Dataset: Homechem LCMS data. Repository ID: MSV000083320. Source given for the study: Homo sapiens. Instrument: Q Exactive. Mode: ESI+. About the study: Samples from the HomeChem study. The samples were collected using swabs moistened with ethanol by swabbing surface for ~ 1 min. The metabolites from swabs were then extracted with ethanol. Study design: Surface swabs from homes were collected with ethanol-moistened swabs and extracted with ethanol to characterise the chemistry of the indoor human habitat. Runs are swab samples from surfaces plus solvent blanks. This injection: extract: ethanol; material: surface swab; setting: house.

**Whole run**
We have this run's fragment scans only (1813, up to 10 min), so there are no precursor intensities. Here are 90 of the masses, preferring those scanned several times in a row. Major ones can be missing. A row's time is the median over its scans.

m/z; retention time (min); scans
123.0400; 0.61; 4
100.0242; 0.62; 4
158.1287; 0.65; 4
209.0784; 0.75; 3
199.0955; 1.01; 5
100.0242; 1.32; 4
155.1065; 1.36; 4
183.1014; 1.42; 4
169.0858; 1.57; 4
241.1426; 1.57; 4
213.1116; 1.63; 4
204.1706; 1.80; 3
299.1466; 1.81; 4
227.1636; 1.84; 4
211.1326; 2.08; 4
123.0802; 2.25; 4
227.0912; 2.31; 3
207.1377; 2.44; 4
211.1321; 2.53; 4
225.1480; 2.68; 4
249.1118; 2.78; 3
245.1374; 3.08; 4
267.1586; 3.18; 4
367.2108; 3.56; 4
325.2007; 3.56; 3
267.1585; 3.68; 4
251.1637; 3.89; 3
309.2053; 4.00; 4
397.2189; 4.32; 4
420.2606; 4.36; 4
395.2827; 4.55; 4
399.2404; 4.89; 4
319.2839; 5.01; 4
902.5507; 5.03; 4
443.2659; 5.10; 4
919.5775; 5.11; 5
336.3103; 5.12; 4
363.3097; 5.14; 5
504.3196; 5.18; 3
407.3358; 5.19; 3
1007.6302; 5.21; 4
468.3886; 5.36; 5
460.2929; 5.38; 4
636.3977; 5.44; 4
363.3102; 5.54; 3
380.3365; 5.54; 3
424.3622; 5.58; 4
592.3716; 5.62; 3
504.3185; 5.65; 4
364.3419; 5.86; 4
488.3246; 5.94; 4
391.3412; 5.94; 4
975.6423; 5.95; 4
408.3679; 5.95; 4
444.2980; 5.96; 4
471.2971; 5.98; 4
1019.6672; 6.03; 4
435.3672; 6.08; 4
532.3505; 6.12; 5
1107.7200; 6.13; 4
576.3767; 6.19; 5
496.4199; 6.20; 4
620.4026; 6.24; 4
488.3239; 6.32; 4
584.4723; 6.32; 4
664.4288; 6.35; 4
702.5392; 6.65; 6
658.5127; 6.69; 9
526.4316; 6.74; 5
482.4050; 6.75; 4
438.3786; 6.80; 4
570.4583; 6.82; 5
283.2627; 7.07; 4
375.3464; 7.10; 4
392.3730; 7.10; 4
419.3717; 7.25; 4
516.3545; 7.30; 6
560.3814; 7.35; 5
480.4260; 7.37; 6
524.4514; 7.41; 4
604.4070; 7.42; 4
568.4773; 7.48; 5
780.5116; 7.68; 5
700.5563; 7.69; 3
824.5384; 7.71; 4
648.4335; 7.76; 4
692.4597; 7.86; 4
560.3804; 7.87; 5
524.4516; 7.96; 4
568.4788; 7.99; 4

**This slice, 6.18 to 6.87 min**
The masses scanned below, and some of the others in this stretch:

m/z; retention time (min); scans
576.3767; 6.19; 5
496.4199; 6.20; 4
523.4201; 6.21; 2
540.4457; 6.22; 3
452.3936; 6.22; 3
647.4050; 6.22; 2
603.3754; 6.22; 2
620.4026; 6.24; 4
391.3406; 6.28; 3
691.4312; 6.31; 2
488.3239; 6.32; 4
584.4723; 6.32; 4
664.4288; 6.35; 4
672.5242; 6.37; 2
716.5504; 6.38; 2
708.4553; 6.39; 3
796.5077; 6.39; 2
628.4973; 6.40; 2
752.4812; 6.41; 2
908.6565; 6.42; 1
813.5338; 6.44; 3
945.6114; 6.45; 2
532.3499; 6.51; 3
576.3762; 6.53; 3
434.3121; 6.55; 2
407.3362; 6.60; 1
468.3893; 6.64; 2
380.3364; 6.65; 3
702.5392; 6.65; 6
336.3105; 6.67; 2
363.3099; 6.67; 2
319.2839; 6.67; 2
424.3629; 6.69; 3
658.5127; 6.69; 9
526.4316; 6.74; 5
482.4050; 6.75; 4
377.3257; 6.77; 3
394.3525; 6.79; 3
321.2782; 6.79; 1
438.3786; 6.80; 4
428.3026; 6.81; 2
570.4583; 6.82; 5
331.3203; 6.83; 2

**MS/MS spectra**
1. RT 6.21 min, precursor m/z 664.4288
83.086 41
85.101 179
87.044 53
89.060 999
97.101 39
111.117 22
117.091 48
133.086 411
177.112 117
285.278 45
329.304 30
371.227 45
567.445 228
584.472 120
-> Tentatively CCCCCCCCCCCCCCOCCOCCOCCOCCOCCOCCOCCOCCOS(=O)(=O)O or a related isomer (C30H62O12S, [M+NH4]+). Confidence 0.70. Class: Organic sulfuric acids and derivatives.
Peaks: 567.445 C30H63O9+ | 371.227 C16H35O9+ | 285.278 C18H37O2+ | 177.112 C8H17O4+ | 133.086 C6H13O3+ | 117.091 C6H13O2+ | 89.060 C4H9O2+ | 87.044 C4H7O2+ | 85.101 C6H13+ | 83.086 C6H11+

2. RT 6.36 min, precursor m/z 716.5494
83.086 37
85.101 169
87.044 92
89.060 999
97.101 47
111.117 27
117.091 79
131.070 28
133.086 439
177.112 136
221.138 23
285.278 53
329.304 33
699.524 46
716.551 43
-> Tentatively CCCCCCCCCCCCCCOCCOCCOCCOCCOCCOCCOCCOCCOCCOCCOCCO or a related isomer (C36H74O12, [M+NH4]+). Confidence 0.69. Class: Organooxygen compounds.
Peaks: 716.551 C36H78NO12+ precursor | 699.524 C36H75O12+ | 285.278 C18H37O2+ | 177.112 C8H17O4+ | 133.086 C6H13O3+ | 117.091 C6H13O2+ | 97.101 C7H13+ | 89.060 C4H9O2+ | 87.044 C4H7O2+ | 85.101 C6H13+

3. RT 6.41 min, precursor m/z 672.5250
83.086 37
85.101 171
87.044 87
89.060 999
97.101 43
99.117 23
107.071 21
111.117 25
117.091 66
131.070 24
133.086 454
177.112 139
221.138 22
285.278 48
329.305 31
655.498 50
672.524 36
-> Ion C34H74NO11+, likely [M+NH4]+ of C34H70O11; structure open. Confidence 0.98. Class: Organooxygen compounds.
Peaks: 672.524 C34H74NO11+ precursor | 655.498 C34H71O11+ | 285.278 C18H37O2+ | 177.112 C8H17O4+ | 133.086 C6H13O3+ | 117.091 C6H13O2+ | 97.101 C7H13+ | 89.060 C4H9O2+ | 87.044 C4H7O2+ | 85.101 C6H13+
Structure candidates for C34H70O11 [M+NH4]+, most likely first: CCCCCCCCCCCCCCOCCOCCOCCOCCOCCOCCOCCOCCOCCOCCO (50%) | not listed (50%)

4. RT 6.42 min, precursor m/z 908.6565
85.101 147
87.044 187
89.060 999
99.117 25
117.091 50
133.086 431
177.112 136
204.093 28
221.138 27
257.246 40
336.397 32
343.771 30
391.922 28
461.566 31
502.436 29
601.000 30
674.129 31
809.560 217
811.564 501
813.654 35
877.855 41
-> Low-mass fragments fit 133.086 C6H13O3+, 89.060 C4H9O2+, 87.044 C4H7O2+, 85.101 C6H13+. No formula scored well. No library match.

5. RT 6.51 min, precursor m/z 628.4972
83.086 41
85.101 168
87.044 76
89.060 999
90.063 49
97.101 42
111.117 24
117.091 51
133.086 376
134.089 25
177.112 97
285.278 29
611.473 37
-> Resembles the [M+NH4]+ spectrum of Polidocanol (CCCCCCCCCCCCOCCOCCOCCOCCOCCOCCOCCOCCOCCO, m/z 600.4681); the precursor differs by +C2H4. That gives C32H66O10 ([M+NH4]+). Probably C2H4 more (chain two carbons longer, or two methyls); the site is not known. The scaffold is a hypothesis.
Peaks: 611.473 C32H67O10+ | 285.278 C18H37O2+ | 177.112 C8H17O4+ | 133.086 C6H13O3+ | 117.091 C6H13O2+ | 111.117 C8H15+ | 97.101 C7H13+ | 89.060 C4H9O2+ | 87.044 C4H7O2+ | 85.101 C6H13+ | 83.086 C6H11+

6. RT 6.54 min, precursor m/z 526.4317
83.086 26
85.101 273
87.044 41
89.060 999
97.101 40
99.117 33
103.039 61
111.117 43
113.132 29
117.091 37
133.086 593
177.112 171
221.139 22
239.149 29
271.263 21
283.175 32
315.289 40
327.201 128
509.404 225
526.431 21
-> Ion C27H60NO8+, likely [M+NH4]+ of C27H56O8; structure open. Confidence 0.95. Class: Organooxygen compounds.
Peaks: 526.431 C27H60NO8+ precursor | 509.404 C27H57O8+ | 327.201 C14H31O8+ | 111.117 C8H15+ | 103.039 C4H7O3+ | 97.101 C7H13+ | 87.044 C4H7O2+ | 85.101 C6H13+
Structure candidates for C27H56O8 [M+NH4]+, most likely first: CCCCCCCCCCCCCOCCOCCOCCOCCOCCOCCOCCO (19%) | CCCCCCCCCCCC(C)OCCOCCOCCOCCOCCOCCOCCO (in silico) (10%) | not listed (71%)

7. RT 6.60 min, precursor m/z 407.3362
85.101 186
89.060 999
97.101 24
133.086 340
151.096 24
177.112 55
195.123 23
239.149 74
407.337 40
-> [M+H]+, C22H46O6, C(COCCOCCCCCCCCCCCC)OCCOCCOCCO, Laureth-5 [level 2] Branching and double-bond position are not determined by this spectrum.
Peaks: 407.337 C22H47O6+ precursor | 239.149 C10H23O6+ | 195.123 C8H19O5+ | 151.096 C6H15O4+ | 97.101 C7H13+ | 85.101 C6H13+

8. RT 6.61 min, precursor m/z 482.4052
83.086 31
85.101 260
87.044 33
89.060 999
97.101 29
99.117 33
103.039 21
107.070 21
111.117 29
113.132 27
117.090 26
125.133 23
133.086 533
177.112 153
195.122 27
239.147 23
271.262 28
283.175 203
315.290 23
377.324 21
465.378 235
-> Ion C25H56NO7+, likely [M+NH4]+ of C25H52O7; structure open. Confidence 0.99.
Peaks: 465.378 C25H53O7+ | 283.175 C12H27O7+ | 85.101 C6H13+

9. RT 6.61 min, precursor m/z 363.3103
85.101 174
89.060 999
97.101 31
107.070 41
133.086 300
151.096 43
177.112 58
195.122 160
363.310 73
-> Composition C20H43O5+; not identified further. Confidence 1.00. Class: Organooxygen compounds.
Peaks: 363.310 C20H43O5+ precursor | 195.122 C8H19O5+ | 151.096 C6H15O4+ | 107.070 C4H11O3+ | 85.101 C6H13+

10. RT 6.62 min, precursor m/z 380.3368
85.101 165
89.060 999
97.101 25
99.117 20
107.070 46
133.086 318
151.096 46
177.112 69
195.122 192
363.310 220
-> [M+NH4]+ of C20H42O5; probably 3,6,9,12-Tetraoxatetracosan-1-ol, CCCCCCCCCCCCOCCOCCOCCOCCO or a near isomer. Confidence 0.83. Class: Organooxygen compounds.
Peaks: 363.310 C20H43O5+ | 195.122 C8H19O5+ | 151.096 C6H15O4+ | 107.070 C4H11O3+ | 85.101 C6H13+

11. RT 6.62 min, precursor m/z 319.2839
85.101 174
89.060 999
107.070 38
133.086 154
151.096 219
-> C18H38O4, seen as [M+H]+. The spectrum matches Triethylene Glycol Monododecyl Ether, CCCCCCCCCCCCOCCOCCOCCO (MSI level 2). The spectrum does not place double bonds or branches.
Peaks: 151.096 C6H15O4+ | 107.070 C4H11O3+ | 85.101 C6H13+

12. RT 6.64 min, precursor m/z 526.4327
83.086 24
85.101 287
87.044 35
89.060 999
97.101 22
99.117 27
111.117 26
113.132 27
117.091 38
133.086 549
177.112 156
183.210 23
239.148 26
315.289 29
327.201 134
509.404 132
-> Ion C27H60NO8+, likely [M+NH4]+ of C27H56O8; structure open. Confidence 0.96. Class: Organooxygen compounds.
Peaks: 509.404 C27H57O8+ | 327.201 C14H31O8+ | 85.101 C6H13+
Structure candidates for C27H56O8 [M+NH4]+, most likely first: CCCCCCCCCCCCCOCCOCCOCCOCCOCCOCCOCCO (19%) | CCCCCCCCCCCC(C)OCCOCCOCCOCCOCCOCCOCCO (in silico) (10%) | not listed (71%)

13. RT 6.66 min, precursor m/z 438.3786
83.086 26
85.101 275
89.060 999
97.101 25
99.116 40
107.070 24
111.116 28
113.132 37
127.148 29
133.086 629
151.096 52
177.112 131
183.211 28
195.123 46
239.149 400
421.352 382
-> Ion C23H52NO6+, likely [M+NH4]+ of C23H48O6; structure open. Confidence 0.99. Class: Organooxygen compounds.
Peaks: 421.352 C23H49O6+ | 239.149 C10H23O6+ | 195.123 C8H19O5+ | 151.096 C6H15O4+ | 99.116 C7H15+ | 85.101 C6H13+

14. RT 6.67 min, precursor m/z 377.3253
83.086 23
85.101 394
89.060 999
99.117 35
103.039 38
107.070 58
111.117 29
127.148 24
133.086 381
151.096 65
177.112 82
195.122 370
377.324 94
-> Composition C21H45O5+; not identified further. Confidence 1.00. Class: Organooxygen compounds.
Peaks: 377.324 C21H45O5+ precursor | 195.122 C8H19O5+ | 151.096 C6H15O4+ | 107.070 C4H11O3+ | 85.101 C6H13+

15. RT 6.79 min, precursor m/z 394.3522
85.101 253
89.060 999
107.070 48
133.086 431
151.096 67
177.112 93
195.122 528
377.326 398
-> Ion C21H48NO5+, likely [M+NH4]+ of C21H44O5; structure open. Confidence 0.95. Class: Organooxygen compounds.
Peaks: 377.326 C21H45O5+ | 195.122 C8H19O5+ | 151.096 C6H15O4+ | 107.070 C4H11O3+ | 85.101 C6H13+
Structure candidates for C21H44O5 [M+NH4]+, most likely first: 2-[2-[2-(2-tridecoxyethoxy)ethoxy]ethoxy]ethanol, CCCCCCCCCCCCCOCCOCCOCCOCCO (13%) | 2-[2-[2-(2-tridecan-7-yloxyethoxy)ethoxy]ethoxy]ethanol, CCCCCCC(CCCCCC)OCCOCCOCCOCCO (6%) | CCCCCCCCCCCC(C)OCCOCCOCCOCCO (in silico) (4%) | not listed (77%)

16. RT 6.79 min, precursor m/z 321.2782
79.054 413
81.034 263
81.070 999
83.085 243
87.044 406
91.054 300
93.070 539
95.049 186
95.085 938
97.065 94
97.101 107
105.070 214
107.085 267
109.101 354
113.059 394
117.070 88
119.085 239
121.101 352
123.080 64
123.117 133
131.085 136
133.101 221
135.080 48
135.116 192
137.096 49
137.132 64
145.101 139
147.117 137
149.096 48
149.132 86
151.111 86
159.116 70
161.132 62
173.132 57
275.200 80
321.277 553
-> Composition C21H37O2+; not identified further. Confidence 1.00.
Peaks: 321.277 C21H37O2+ precursor | 173.132 C13H17+ | 161.132 C12H17+ | 159.116 C12H15+ | 151.111 C10H15O+ | 149.132 C11H17+ | 149.096 C10H13O+ | 147.117 C11H15+ | 145.101 C11H13+ | 137.132 C10H17+ | 137.096 C9H13O+ | 135.116 C10H15+ | 135.080 C9H11O+ | 133.101 C10H13+ | 131.085 C10H11+ | 123.117 C9H15+ | 123.080 C8H11O+ | 121.101 C9H13+ | 119.085 C9H11+ | 117.070 C9H9+ | 113.059 C6H9O2+ | 109.101 C8H13+ | 107.085 C8H11+ | 105.070 C8H9+ | 97.101 C7H13+ | 97.065 C6H9O+ | 95.085 C7H11+ | 95.049 C6H7O+ | 93.070 C7H9+ | 91.054 C7H7+ | 87.044 C4H7O2+ | 83.085 C6H11+ | 81.070 C6H9+ | 81.034 C5H5O+ | 79.054 C6H7+

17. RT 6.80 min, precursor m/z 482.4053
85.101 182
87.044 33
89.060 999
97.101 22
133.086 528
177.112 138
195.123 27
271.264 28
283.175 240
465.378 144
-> Ion C25H56NO7+, likely [M+NH4]+ of C25H52O7; structure open. Confidence 0.99. Class: Organooxygen compounds.
Peaks: 465.378 C25H53O7+ | 283.175 C12H27O7+ | 85.101 C6H13+

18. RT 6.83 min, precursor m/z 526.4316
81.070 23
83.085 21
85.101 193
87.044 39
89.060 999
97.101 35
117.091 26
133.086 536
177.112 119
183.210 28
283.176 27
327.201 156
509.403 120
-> Ion C27H60NO8+, likely [M+NH4]+ of C27H56O8; structure open. Confidence 0.96. Class: Organooxygen compounds.
Peaks: 509.403 C27H57O8+ | 327.201 C14H31O8+ | 85.101 C6H13+
Structure candidates for C27H56O8 [M+NH4]+, most likely first: CCCCCCCCCCCCCOCCOCCOCCOCCOCCOCCOCCO (19%) | CCCCCCCCCCCC(C)OCCOCCOCCOCCOCCOCCOCCO (in silico) (10%) | not listed (71%)

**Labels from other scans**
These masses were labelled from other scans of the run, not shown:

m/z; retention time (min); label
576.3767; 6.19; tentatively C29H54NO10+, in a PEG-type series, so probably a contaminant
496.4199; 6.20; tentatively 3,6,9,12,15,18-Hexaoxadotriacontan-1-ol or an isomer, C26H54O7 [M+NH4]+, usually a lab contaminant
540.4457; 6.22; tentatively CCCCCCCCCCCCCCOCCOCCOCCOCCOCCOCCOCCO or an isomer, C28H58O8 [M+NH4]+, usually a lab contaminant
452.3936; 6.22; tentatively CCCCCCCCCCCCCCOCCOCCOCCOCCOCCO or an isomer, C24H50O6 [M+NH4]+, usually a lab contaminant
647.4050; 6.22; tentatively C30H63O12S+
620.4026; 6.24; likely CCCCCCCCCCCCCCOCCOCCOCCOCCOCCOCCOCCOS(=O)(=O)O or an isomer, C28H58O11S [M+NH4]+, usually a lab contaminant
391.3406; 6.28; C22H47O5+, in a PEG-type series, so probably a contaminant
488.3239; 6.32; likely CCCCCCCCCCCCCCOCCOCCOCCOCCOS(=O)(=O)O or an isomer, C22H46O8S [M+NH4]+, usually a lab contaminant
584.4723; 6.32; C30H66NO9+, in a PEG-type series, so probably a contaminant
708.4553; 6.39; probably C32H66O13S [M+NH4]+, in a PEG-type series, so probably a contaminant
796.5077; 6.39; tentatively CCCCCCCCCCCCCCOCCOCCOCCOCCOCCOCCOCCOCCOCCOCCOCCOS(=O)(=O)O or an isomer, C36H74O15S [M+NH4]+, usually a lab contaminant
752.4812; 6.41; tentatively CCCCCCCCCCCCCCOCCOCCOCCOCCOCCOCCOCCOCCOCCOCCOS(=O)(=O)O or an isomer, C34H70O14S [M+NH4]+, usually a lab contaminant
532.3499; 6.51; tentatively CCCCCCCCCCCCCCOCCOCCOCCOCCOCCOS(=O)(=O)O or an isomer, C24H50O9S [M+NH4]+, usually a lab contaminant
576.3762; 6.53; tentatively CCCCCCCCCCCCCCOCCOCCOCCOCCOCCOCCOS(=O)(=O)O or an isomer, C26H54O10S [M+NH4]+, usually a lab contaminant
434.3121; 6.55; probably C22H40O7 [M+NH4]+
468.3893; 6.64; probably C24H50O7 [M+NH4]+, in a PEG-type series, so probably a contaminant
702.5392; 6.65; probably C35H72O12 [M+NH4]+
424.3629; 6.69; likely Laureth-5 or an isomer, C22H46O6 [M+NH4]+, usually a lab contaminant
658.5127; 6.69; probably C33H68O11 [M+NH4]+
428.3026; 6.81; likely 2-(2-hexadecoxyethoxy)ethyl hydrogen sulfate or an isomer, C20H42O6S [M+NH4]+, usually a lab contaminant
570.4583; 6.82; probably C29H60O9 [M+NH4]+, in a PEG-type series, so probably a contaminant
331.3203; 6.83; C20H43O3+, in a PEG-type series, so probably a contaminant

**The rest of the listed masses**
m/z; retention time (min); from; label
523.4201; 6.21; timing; probably [M+H]+ of the molecule that gives 540.4457 (tentatively CCCCCCCCCCCCCCOCCOCCOCCOCCOCCOCCOCCO or an isomer), usually a lab contaminant
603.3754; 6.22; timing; probably [M+H]+ of the molecule that gives 620.4026 (C28H58O11S), usually a lab contaminant
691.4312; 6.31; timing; probably [M+H]+ of the molecule that gives 708.4553 (C32H66O13S), in a PEG-type series, so probably a contaminant
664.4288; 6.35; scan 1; tentatively CCCCCCCCCCCCCCOCCOCCOCCOCCOCCOCCOCCOCCOS(=O)(=O)O or an isomer, C30H62O12S [M+NH4]+, usually a lab contaminant
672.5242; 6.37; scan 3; probably C34H70O11 [M+NH4]+, in a PEG-type series, so probably a contaminant
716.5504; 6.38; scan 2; tentatively CCCCCCCCCCCCCCOCCOCCOCCOCCOCCOCCOCCOCCOCCOCCOCCO or an isomer, C36H74O12 [M+NH4]+, usually a lab contaminant
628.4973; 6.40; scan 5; probably C32H66O10 [M+NH4]+, in a PEG-type series, so probably a contaminant
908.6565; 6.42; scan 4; unknown
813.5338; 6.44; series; likely an ethoxylated polymer, in a series with steps of C2H4O
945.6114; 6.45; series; likely an ethoxylated polymer, in a series with steps of C2H4O
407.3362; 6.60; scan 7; putatively Laureth-5 or an isomer, C22H46O6 [M+H]+, usually a lab contaminant
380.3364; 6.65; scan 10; likely 3,6,9,12-Tetraoxatetracosan-1-ol or an isomer, C20H42O5 [M+NH4]+, usually a lab contaminant
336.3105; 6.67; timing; probably [M+NH4]+ of the molecule that gives 319.2839 (putatively Triethylene Glycol Monododecyl Ether or an isomer), usually a lab contaminant
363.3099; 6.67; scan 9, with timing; probably [M+H]+ of the molecule that gives 380.3364 (likely 3,6,9,12-Tetraoxatetracosan-1-ol or an isomer), usually a lab contaminant
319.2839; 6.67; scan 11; putatively Triethylene Glycol Monododecyl Ether or an isomer, C18H38O4 [M+H]+, usually a lab contaminant
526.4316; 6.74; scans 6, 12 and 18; probably C27H56O8 [M+NH4]+, in a PEG-type series, so probably a contaminant
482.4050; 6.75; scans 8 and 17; probably C25H52O7 [M+NH4]+, in a PEG-type series, so probably a contaminant
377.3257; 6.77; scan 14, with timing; probably [M+H]+ of the molecule that gives 394.3525 (C21H44O5), in a PEG-type series, so probably a contaminant
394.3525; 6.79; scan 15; probably C21H44O5 [M+NH4]+, in a PEG-type series, so probably a contaminant
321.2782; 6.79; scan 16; C21H37O2+
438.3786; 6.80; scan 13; probably C23H48O6 [M+NH4]+, in a PEG-type series, so probably a contaminant

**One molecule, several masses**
- At 6.22 min, 2 masses probably come from one molecule, tentatively CCCCCCCCCCCCCCOCCOCCOCCOCCOCCOCCOCCO or an isomer (C28H58O8), usually a lab contaminant: 540.4457 [M+NH4]+ and 523.4201 [M+H]+.
- At 6.24 min, 2 masses probably come from one molecule, likely CCCCCCCCCCCCCCOCCOCCOCCOCCOCCOCCOCCOS(=O)(=O)O or an isomer (C28H58O11S), usually a lab contaminant: 620.4026 [M+NH4]+ and 603.3754 [M+H]+.
- At 6.39 min, 2 masses probably come from one molecule, C32H66O13S, in a PEG-type series, so probably a contaminant: 708.4553 [M+NH4]+ and 691.4312 [M+H]+.
- At 6.65 min, 2 masses probably come from one molecule, likely 3,6,9,12-Tetraoxatetracosan-1-ol or an isomer (C20H42O5), usually a lab contaminant: 380.3364 [M+NH4]+ and 363.3099 [M+H]+.
- At 6.67 min, 2 masses probably come from one molecule, putatively Triethylene Glycol Monododecyl Ether or an isomer (C18H38O4), usually a lab contaminant: 319.2839 [M+H]+ and 336.3105 [M+NH4]+.
- At 6.79 min, 2 masses probably come from one molecule, C21H44O5, in a PEG-type series, so probably a contaminant: 394.3525 [M+NH4]+ and 377.3257 [M+H]+.